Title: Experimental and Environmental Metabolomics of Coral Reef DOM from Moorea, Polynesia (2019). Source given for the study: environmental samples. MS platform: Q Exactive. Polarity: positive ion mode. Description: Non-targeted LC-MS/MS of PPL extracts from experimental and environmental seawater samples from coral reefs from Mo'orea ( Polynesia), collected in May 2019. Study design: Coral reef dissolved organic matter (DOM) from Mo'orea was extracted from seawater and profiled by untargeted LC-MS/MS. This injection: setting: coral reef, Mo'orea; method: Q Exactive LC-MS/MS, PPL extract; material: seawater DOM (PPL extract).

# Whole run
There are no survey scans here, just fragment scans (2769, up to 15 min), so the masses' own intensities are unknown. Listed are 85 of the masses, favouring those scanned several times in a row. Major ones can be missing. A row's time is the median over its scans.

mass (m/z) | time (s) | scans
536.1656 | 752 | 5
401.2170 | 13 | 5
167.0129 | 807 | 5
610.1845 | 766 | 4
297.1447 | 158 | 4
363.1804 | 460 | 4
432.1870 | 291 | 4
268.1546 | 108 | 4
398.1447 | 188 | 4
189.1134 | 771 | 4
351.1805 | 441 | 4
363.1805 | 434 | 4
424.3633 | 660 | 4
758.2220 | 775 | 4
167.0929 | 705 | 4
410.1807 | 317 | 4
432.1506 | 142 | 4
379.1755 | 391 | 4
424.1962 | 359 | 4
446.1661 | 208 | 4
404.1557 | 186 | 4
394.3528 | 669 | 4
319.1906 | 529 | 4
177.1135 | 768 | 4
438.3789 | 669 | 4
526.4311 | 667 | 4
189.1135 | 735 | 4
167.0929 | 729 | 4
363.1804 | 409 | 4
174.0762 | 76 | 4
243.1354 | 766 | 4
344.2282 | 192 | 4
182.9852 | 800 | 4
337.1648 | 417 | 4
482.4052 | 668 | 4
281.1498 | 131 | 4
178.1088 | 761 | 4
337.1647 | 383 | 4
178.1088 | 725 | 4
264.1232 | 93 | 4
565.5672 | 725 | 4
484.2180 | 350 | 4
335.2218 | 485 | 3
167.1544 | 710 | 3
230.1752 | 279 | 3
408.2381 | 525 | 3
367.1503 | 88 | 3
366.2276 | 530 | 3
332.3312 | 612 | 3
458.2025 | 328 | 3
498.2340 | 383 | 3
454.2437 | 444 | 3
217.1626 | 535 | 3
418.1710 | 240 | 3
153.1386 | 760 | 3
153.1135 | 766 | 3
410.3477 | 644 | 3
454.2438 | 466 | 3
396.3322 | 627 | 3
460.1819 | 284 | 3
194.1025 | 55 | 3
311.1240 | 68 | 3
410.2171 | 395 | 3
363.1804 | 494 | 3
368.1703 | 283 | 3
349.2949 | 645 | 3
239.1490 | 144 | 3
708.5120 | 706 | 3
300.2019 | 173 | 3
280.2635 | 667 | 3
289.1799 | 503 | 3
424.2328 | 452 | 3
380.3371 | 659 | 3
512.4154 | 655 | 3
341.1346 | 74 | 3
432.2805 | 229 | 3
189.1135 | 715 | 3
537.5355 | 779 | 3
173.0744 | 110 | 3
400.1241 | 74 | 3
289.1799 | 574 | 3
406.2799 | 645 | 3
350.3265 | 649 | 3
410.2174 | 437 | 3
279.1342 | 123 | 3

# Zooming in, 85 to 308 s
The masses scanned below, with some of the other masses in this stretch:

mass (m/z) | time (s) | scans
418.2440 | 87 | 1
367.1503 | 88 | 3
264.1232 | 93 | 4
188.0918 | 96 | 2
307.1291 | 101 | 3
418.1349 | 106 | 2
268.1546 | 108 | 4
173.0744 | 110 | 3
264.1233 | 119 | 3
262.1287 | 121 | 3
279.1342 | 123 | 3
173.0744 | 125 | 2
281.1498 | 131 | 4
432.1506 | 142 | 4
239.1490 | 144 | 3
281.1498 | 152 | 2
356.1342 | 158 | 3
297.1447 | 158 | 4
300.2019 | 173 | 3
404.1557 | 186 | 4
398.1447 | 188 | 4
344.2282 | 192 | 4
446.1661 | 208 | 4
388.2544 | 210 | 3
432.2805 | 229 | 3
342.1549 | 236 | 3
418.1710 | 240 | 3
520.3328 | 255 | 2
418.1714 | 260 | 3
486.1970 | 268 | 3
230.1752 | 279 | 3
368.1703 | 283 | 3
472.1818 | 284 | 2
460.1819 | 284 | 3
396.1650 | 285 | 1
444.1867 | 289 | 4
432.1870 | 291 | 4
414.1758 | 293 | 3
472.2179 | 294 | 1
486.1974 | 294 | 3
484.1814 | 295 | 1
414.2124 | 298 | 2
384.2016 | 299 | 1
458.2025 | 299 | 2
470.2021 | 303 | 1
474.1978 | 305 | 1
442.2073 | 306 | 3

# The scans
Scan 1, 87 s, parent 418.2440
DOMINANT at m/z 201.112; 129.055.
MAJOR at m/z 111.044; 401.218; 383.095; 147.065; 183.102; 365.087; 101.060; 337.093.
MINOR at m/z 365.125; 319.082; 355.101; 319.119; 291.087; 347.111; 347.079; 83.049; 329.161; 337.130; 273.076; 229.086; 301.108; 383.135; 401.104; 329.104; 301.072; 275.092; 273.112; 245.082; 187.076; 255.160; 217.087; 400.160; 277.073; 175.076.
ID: The ion is C20H36NO8+. (p = 1.00).
Peak assignments: 83.049 C5H7O+ | 101.060 C5H9O2+ | 111.044 C6H7O2+ | 129.055 C6H9O3+ | 147.065 C6H11O4+ | 175.076 C11H11O2+ | 183.102 C10H15O3+ | 187.076 C12H11O2+ | 201.112 C10H17O4+ | 229.086 C14H13O3+ | 329.161 C16H25O7+ (C4H11NO lost) | 401.218 C20H33O8+ (NH3 lost)

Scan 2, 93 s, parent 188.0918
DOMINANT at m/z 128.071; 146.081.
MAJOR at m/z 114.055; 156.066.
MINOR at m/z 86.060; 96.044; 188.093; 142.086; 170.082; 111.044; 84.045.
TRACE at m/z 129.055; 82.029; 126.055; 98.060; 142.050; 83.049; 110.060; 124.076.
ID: The ion is C8H14NO4+. (p = 1.00).
Peak assignments: 82.029 C4H4NO+ | 84.045 C4H6NO+ | 86.060 C4H8NO+ | 96.044 C5H6NO+ (C3H8O3 lost) | 98.060 C5H8NO+ (C3H6O3 lost) | 111.044 C6H7O2+ (C2H7NO2 lost) | 114.055 C5H8NO2+ (C3H6O2 lost) | 126.055 C6H8NO2+ (C2H6O2 lost) | 128.071 C6H10NO2+ (C2H4O2 lost) | 129.055 C6H9O3+ (C2H5NO lost) | 142.086 C7H12NO2+ (CH2O2 lost) | 146.081 C6H12NO3+ (C2H2O lost) | 156.066 C7H10NO3+ (CH4O lost) | 170.082 C8H12NO3+ (H2O lost) | 188.093 C8H14NO4+ precursor

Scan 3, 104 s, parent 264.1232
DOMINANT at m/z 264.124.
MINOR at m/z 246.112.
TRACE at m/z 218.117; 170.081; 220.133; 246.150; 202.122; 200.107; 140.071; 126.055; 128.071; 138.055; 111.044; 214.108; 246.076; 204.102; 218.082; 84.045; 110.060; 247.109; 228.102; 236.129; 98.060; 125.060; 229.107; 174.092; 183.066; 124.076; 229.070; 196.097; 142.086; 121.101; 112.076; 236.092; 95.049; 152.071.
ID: The ion is C14H18NO4+. (p = 1.00).
Peak assignments: 84.045 C4H6NO+ | 95.049 C6H7O+ | 98.060 C5H8NO+ | 110.060 C6H8NO+ | 111.044 C6H7O2+ | 112.076 C6H10NO+ | 121.101 C9H13+ | 124.076 C7H10NO+ | 125.060 C7H9O2+ | 126.055 C6H8NO2+ | 128.071 C6H10NO2+ | 138.055 C7H8NO2+ | 140.071 C7H10NO2+ | 142.086 C7H12NO2+ | 152.071 C8H10NO2+ | 170.081 C8H12NO3+ (C6H6O lost) | 174.092 C11H12NO+ (C3H6O3 lost) | 183.066 C9H11O4+ (C5H7N lost) | 196.097 C10H14NO3+ (C4H4O lost) | 200.107 C13H14NO+ (CH2O2 + H2O lost) | 202.122 C13H16NO+ (CH2O3 lost) | 204.102 C12H14NO2+ (C2H4O2 lost) | 214.108 C10H16NO4+ (C4H2 lost) | 218.082 C12H12NO3+ (C2H6O lost) | 218.117 C13H16NO2+ (CH2O2 lost) | 220.133 C13H18NO2+ (CO2 lost) | 228.102 C14H14NO2+ (2 H2O lost) | 236.092 C12H14NO4+ (C2H4 lost) | 236.129 C13H18NO3+ (CO lost) | 246.112 C14H16NO3+ (H2O lost) | 264.124 C14H18NO4+ precursor

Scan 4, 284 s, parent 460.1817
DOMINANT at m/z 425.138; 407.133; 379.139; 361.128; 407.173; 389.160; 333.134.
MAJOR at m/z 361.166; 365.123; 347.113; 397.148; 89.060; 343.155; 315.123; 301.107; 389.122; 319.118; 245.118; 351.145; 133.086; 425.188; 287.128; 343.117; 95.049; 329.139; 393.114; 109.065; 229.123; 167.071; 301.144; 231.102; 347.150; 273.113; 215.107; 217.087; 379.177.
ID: C20H30NO11+; most likely C20H26O11 as [M+NH4]+. No structure assigned. (p = 0.92).
Peak assignments: 89.060 C4H9O2+ | 95.049 C6H7O+ | 109.065 C7H9O+ | 133.086 C6H13O3+ | 167.071 C9H11O3+ | 215.107 C14H15O2+ | 217.087 C13H13O3+ | 229.123 C15H17O2+ | 231.102 C14H15O3+ | 245.118 C15H17O3+ | 287.128 C17H19O4+ | 301.107 C17H17O5+ | 301.144 C18H21O4+ | 315.123 C18H19O5+ | 319.118 C17H19O6+ | 329.139 C19H21O5+ | 333.134 C18H21O6+ | 343.117 C19H19O6+ | 347.113 C18H19O7+ | 347.150 C19H23O6+ | 351.145 C18H23O7+ | 361.128 C19H21O7+ | 365.123 C18H21O8+ | 379.139 C19H23O8+ | 397.148 C19H25O9+ (CH5NO2 lost) | 407.133 C20H23O9+ (2 H2O + NH3 lost)

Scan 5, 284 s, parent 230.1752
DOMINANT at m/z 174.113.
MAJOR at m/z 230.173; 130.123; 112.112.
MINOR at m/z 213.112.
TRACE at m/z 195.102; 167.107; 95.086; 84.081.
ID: [M+H]+ of C12H23NO3, probably Icaridin, CCC(C)OC(=O)N1CCCCC1CCO. (p = 0.81). Class: Piperidines.
Chance of each structure for C12H23NO3 [M+H]+: Icaridin, CCC(C)OC(=O)N1CCCCC1CCO (81%) | other (19%)
Peak assignments: 112.112 C7H14N+ | 130.123 C7H16NO+ (*N1CCCCC1CCO) | 174.113 C8H16NO3+ (*OC(=O)N1CCCCC1CCO) | 230.173 C12H24NO3+ precursor

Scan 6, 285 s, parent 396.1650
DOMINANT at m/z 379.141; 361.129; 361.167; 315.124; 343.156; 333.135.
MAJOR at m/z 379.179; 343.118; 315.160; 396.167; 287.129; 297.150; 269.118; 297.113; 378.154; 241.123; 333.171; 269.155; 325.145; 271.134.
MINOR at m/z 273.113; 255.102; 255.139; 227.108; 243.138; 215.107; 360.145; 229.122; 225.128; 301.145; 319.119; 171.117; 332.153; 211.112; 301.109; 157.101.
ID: The ion is C19H26NO8+.

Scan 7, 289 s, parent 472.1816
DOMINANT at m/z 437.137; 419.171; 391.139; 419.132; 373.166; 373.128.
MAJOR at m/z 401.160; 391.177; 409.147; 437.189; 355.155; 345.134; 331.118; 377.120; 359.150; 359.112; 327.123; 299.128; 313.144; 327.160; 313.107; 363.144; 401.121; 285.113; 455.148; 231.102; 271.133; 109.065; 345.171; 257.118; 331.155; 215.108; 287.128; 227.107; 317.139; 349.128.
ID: The ion is C21H30NO11+. (p = 0.98).
Peak assignments: 109.065 C7H9O+ | 215.108 C14H15O2+ | 227.107 C15H15O2+ | 231.102 C14H15O3+ | 257.118 C16H17O3+ | 271.133 C17H19O3+ | 287.128 C17H19O4+ | 299.128 C18H19O4+ | 313.107 C18H17O5+ | 313.144 C19H21O4+ | 317.139 C18H21O5+ | 327.123 C19H19O5+ | 327.160 C20H23O4+ | 331.118 C18H19O6+ | 331.155 C19H23O5+ | 345.134 C19H21O6+ | 345.171 C20H25O5+ | 349.128 C18H21O7+ | 359.112 C19H19O7+ | 359.150 C20H23O6+ | 363.144 C19H23O7+ | 373.128 C20H21O7+ | 391.139 C20H23O8+

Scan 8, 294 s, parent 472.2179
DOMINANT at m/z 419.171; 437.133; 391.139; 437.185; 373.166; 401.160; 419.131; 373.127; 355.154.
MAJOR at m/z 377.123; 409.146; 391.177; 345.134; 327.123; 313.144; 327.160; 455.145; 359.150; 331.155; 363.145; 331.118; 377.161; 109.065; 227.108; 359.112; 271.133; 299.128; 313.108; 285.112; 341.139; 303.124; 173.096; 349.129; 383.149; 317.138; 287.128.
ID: C22H34NO10+; most likely C22H30O10 as [M+NH4]+. No structure assigned. (p = 0.87).
Peak assignments: 109.065 C7H9O+ | 173.096 C12H13O+ | 313.144 C19H21O4+ | 327.123 C19H19O5+ | 327.160 C20H23O4+ | 331.155 C19H23O5+ | 341.139 C20H21O5+ | 345.134 C19H21O6+ | 355.154 C21H23O5+ | 359.112 C19H19O7+ | 359.150 C20H23O6+ | 363.145 C19H23O7+ | 373.127 C20H21O7+ | 373.166 C21H25O6+ | 377.123 C19H21O8+ | 377.161 C20H25O7+ | 383.149 C22H23O6+ | 391.139 C20H23O8+ | 401.160 C22H25O7+ | 419.171 C22H27O8+ (2 H2O + NH3 lost)

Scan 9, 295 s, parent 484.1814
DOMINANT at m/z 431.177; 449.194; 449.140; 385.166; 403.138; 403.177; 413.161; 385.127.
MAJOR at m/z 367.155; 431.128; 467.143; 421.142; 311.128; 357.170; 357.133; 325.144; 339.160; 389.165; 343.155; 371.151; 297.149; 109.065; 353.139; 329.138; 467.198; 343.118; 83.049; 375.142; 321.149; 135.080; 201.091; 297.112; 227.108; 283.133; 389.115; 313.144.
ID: Best ion formula, uncertain: C22H30NO11+.

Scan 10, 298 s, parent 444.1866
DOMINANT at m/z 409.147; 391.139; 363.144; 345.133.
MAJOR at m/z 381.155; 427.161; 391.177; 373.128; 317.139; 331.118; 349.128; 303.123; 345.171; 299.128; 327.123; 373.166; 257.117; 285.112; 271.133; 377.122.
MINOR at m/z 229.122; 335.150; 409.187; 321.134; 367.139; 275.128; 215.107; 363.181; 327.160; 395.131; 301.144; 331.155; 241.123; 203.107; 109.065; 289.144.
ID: C20H30NO10+; most likely C20H26O10 as [M+NH4]+. No structure assigned. (p = 0.98).
Peak assignments: 109.065 C7H9O+ | 203.107 C13H15O2+ | 215.107 C14H15O2+ | 229.122 C15H17O2+ | 241.123 C16H17O2+ | 271.133 C17H19O3+ | 275.128 C16H19O4+ | 285.112 C17H17O4+ | 289.144 C17H21O4+ | 299.128 C18H19O4+ | 301.144 C18H21O4+ | 303.123 C17H19O5+ | 317.139 C18H21O5+ | 321.134 C17H21O6+ | 327.123 C19H19O5+ | 331.118 C18H19O6+ | 331.155 C19H23O5+ | 335.150 C18H23O6+ | 345.133 C19H21O6+ | 349.128 C18H21O7+ | 363.144 C19H23O7+ | 367.139 C18H23O8+ (C2H7NO2 lost) | 373.128 C20H21O7+ | 381.155 C19H25O8+ (CH5NO2 lost) | 391.139 C20H23O8+ (2 H2O + NH3 lost) | 427.161 C20H27O10+ (NH3 lost)

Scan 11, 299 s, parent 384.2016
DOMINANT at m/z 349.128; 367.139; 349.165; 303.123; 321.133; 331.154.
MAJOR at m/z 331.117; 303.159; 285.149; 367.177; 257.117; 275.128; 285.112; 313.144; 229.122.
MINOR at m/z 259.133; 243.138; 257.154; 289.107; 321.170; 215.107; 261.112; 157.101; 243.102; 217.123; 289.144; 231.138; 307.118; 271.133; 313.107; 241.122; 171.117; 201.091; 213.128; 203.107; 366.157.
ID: C19H30NO7+; most likely C19H26O7 as [M+NH4]+. No structure assigned. (p = 0.99).
Peak assignments: 157.101 C12H13+ | 171.117 C13H15+ | 201.091 C13H13O2+ | 203.107 C13H15O2+ | 217.123 C14H17O2+ | 231.138 C15H19O2+ | 241.122 C16H17O2+ | 243.138 C16H19O2+ | 257.117 C16H17O3+ | 257.154 C17H21O2+ | 259.133 C16H19O3+ | 271.133 C17H19O3+ | 275.128 C16H19O4+ | 285.112 C17H17O4+ | 285.149 C18H21O3+ | 289.107 C16H17O5+ | 289.144 C17H21O4+ | 303.123 C17H19O5+ | 303.159 C18H23O4+ | 307.118 C16H19O6+ | 313.144 C19H21O4+ | 321.133 C17H21O6+ | 321.170 C18H25O5+ (CH5NO2 lost) | 331.154 C19H23O5+ (2 H2O + NH3 lost) | 349.165 C19H25O6+ (H2O + NH3 lost)

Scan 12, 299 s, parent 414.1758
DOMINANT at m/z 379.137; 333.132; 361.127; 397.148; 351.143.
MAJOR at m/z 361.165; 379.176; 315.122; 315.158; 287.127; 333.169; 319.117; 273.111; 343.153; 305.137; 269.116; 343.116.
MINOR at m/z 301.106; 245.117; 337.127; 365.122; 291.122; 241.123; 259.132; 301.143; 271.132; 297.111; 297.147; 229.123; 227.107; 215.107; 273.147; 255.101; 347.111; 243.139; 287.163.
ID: C19H28NO9+; most likely C19H24O9 as [M+NH4]+. No structure assigned.

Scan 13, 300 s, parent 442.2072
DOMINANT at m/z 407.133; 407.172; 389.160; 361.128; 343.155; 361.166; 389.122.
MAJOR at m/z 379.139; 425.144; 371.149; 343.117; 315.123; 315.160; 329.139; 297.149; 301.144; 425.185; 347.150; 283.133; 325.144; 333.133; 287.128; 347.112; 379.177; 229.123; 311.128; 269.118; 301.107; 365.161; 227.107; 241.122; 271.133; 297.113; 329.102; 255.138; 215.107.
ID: C21H32NO9+; most likely C21H28O9 as [M+NH4]+. No structure assigned. (p = 0.92).
Peak assignments: 215.107 C14H15O2+ | 227.107 C15H15O2+ | 229.123 C15H17O2+ | 241.122 C16H17O2+ | 283.133 C18H19O3+ | 297.113 C18H17O4+ | 297.149 C19H21O3+ | 301.144 C18H21O4+ | 311.128 C19H19O4+ | 315.123 C18H19O5+ | 315.160 C19H23O4+ | 325.144 C20H21O4+ | 329.102 C18H17O6+ | 329.139 C19H21O5+ | 333.133 C18H21O6+ | 343.117 C19H19O6+ | 343.155 C20H23O5+ | 347.112 C18H19O7+ | 347.150 C19H23O6+ | 361.128 C19H21O7+ | 361.166 C20H25O6+ | 365.161 C19H25O7+ (C2H7NO2 lost) | 371.149 C21H23O6+ | 379.139 C19H23O8+ | 389.160 C21H25O7+ (2 H2O + NH3 lost) | 407.172 C21H27O8+ (H2O + NH3 lost)

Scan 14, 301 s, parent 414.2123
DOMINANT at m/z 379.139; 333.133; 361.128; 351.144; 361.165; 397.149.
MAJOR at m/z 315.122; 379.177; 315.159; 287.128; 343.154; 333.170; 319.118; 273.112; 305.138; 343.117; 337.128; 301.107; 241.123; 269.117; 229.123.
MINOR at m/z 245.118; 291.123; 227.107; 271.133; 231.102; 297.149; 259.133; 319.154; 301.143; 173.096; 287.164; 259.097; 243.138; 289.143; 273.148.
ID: C20H32NO8+; most likely C20H28O8 as [M+NH4]+. No structure assigned. (p = 0.98).
Peak assignments: 173.096 C12H13O+ | 227.107 C15H15O2+ | 269.117 C17H17O3+ | 271.133 C17H19O3+ | 273.148 C17H21O3+ | 287.128 C17H19O4+ | 287.164 C18H23O3+ | 289.143 C17H21O4+ | 297.149 C19H21O3+ | 301.107 C17H17O5+ | 301.143 C18H21O4+ | 305.138 C17H21O5+ | 315.122 C18H19O5+ | 315.159 C19H23O4+ | 319.118 C17H19O6+ | 319.154 C18H23O5+ | 333.133 C18H21O6+ | 333.170 C19H25O5+ | 337.128 C17H21O7+ | 343.154 C20H23O5+ | 351.144 C18H23O7+ | 361.165 C20H25O6+ (2 H2O + NH3 lost)

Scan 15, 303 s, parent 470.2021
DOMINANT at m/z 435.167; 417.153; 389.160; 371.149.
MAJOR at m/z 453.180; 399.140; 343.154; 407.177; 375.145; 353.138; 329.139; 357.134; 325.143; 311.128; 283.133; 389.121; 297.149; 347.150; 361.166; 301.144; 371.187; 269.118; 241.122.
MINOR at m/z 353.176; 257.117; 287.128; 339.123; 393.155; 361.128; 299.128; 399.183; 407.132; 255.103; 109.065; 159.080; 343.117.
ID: C22H32NO10+; most likely C22H28O10 as [M+NH4]+. No structure assigned. (p = 0.96).
Peak assignments: 109.065 C7H9O+ | 159.080 C11H11O+ | 241.122 C16H17O2+ | 257.117 C16H17O3+ | 287.128 C17H19O4+ | 297.149 C19H21O3+ | 301.144 C18H21O4+ | 311.128 C19H19O4+ | 325.143 C20H21O4+ | 329.139 C19H21O5+ | 339.123 C20H19O5+ | 343.117 C19H19O6+ | 343.154 C20H23O5+ | 347.150 C19H23O6+ | 353.138 C21H21O5+ | 357.134 C20H21O6+ | 361.128 C19H21O7+ | 361.166 C20H25O6+ | 371.149 C21H23O6+ | 375.145 C20H23O7+ | 389.160 C21H25O7+ | 393.155 C20H25O8+ (C2H7NO2 lost)

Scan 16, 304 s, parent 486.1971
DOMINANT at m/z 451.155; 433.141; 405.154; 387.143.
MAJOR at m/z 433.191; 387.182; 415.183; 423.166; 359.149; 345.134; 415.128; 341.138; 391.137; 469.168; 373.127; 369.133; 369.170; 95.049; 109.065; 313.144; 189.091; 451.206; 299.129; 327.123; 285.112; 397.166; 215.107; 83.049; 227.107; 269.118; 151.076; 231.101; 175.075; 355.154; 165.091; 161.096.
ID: The ion is C22H32NO11+. (p = 1.00).
Peak assignments: 83.049 C5H7O+ | 95.049 C6H7O+ | 109.065 C7H9O+ | 151.076 C9H11O2+ | 161.096 C11H13O+ | 165.091 C10H13O2+ | 175.075 C11H11O2+ | 189.091 C12H13O2+ | 215.107 C14H15O2+ | 227.107 C15H15O2+ | 231.101 C14H15O3+ | 313.144 C19H21O4+ | 327.123 C19H19O5+ | 341.138 C20H21O5+ | 345.134 C19H21O6+ | 355.154 C21H23O5+ | 359.149 C20H23O6+ | 369.133 C21H21O6+ | 387.143 C21H23O7+ | 405.154 C21H25O8+ | 415.183 C19H29NO9+• | 423.166 C21H27O9+ (CH5NO2 lost)

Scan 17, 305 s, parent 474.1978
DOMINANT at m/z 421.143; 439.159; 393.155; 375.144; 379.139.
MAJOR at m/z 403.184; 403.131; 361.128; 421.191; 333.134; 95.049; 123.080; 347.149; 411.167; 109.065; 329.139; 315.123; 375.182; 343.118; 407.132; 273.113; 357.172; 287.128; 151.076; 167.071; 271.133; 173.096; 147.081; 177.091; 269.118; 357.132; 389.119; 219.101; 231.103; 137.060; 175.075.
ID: The ion is C21H32NO11+. (p = 0.99).
Peak assignments: 95.049 C6H7O+ | 109.065 C7H9O+ | 123.080 C8H11O+ | 137.060 C8H9O2+ | 147.081 C10H11O+ | 151.076 C9H11O2+ | 167.071 C9H11O3+ | 173.096 C12H13O+ | 175.075 C11H11O2+ | 177.091 C11H13O2+ | 219.101 C13H15O3+ | 231.103 C14H15O3+ | 315.123 C18H19O5+ | 329.139 C19H21O5+ | 333.134 C18H21O6+ | 343.118 C19H19O6+ | 347.149 C19H23O6+ | 361.128 C19H21O7+ | 375.144 C20H23O7+ | 379.139 C19H23O8+ | 393.155 C20H25O8+ | 403.184 C18H29NO9+•

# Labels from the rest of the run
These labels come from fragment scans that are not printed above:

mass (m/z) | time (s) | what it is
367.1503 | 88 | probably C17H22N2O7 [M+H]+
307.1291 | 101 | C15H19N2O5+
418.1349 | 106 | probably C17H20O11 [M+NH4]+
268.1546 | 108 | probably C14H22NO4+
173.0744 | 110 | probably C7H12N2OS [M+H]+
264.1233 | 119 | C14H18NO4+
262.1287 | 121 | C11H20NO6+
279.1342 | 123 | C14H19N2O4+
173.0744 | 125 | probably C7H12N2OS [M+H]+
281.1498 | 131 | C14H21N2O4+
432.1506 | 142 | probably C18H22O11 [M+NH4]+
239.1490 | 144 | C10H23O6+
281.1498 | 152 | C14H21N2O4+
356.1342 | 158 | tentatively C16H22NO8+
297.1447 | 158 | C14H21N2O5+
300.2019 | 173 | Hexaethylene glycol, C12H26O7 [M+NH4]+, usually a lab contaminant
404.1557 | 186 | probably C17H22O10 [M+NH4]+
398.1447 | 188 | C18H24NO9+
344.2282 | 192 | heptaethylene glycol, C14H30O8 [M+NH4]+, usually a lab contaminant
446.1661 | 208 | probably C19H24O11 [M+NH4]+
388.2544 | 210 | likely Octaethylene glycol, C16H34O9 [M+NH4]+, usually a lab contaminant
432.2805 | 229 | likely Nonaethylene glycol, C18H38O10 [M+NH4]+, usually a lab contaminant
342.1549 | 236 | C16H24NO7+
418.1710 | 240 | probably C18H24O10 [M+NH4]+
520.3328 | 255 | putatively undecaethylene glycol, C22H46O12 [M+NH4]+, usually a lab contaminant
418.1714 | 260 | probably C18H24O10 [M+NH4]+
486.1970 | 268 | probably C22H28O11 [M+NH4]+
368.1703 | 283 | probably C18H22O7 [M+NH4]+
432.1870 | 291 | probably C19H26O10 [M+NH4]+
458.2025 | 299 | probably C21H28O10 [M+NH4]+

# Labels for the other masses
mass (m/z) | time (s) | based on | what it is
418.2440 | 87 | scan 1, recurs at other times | C20H36NO8+ (perhaps background, or a peak's tail)
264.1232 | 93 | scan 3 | C14H18NO4+
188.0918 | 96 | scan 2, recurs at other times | C8H14NO4+ (perhaps background, or a peak's tail)
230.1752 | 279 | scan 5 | likely Icaridin, C12H23NO3 [M+H]+
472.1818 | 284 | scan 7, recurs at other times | C21H30NO11+ (perhaps background, or a peak's tail)
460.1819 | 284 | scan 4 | probably C20H26O11 [M+NH4]+
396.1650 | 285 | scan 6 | probably C19H26NO8+
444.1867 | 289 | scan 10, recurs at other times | probably C20H26O10 [M+NH4]+ (perhaps background, or a peak's tail)
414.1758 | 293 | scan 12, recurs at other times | probably C19H24O9 [M+NH4]+ (perhaps background, or a peak's tail)
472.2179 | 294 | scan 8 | probably C22H30O10 [M+NH4]+
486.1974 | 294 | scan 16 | C22H32NO11+
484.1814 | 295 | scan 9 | tentatively C22H30NO11+
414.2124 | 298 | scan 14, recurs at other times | probably C20H28O8 [M+NH4]+ (perhaps background, or a peak's tail)
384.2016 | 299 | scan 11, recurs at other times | probably C19H26O7 [M+NH4]+ (perhaps background, or a peak's tail)
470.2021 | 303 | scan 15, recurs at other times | probably C22H28O10 [M+NH4]+ (perhaps background, or a peak's tail)
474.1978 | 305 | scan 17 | C21H32NO11+
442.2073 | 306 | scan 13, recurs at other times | probably C21H28O9 [M+NH4]+ (perhaps background, or a peak's tail)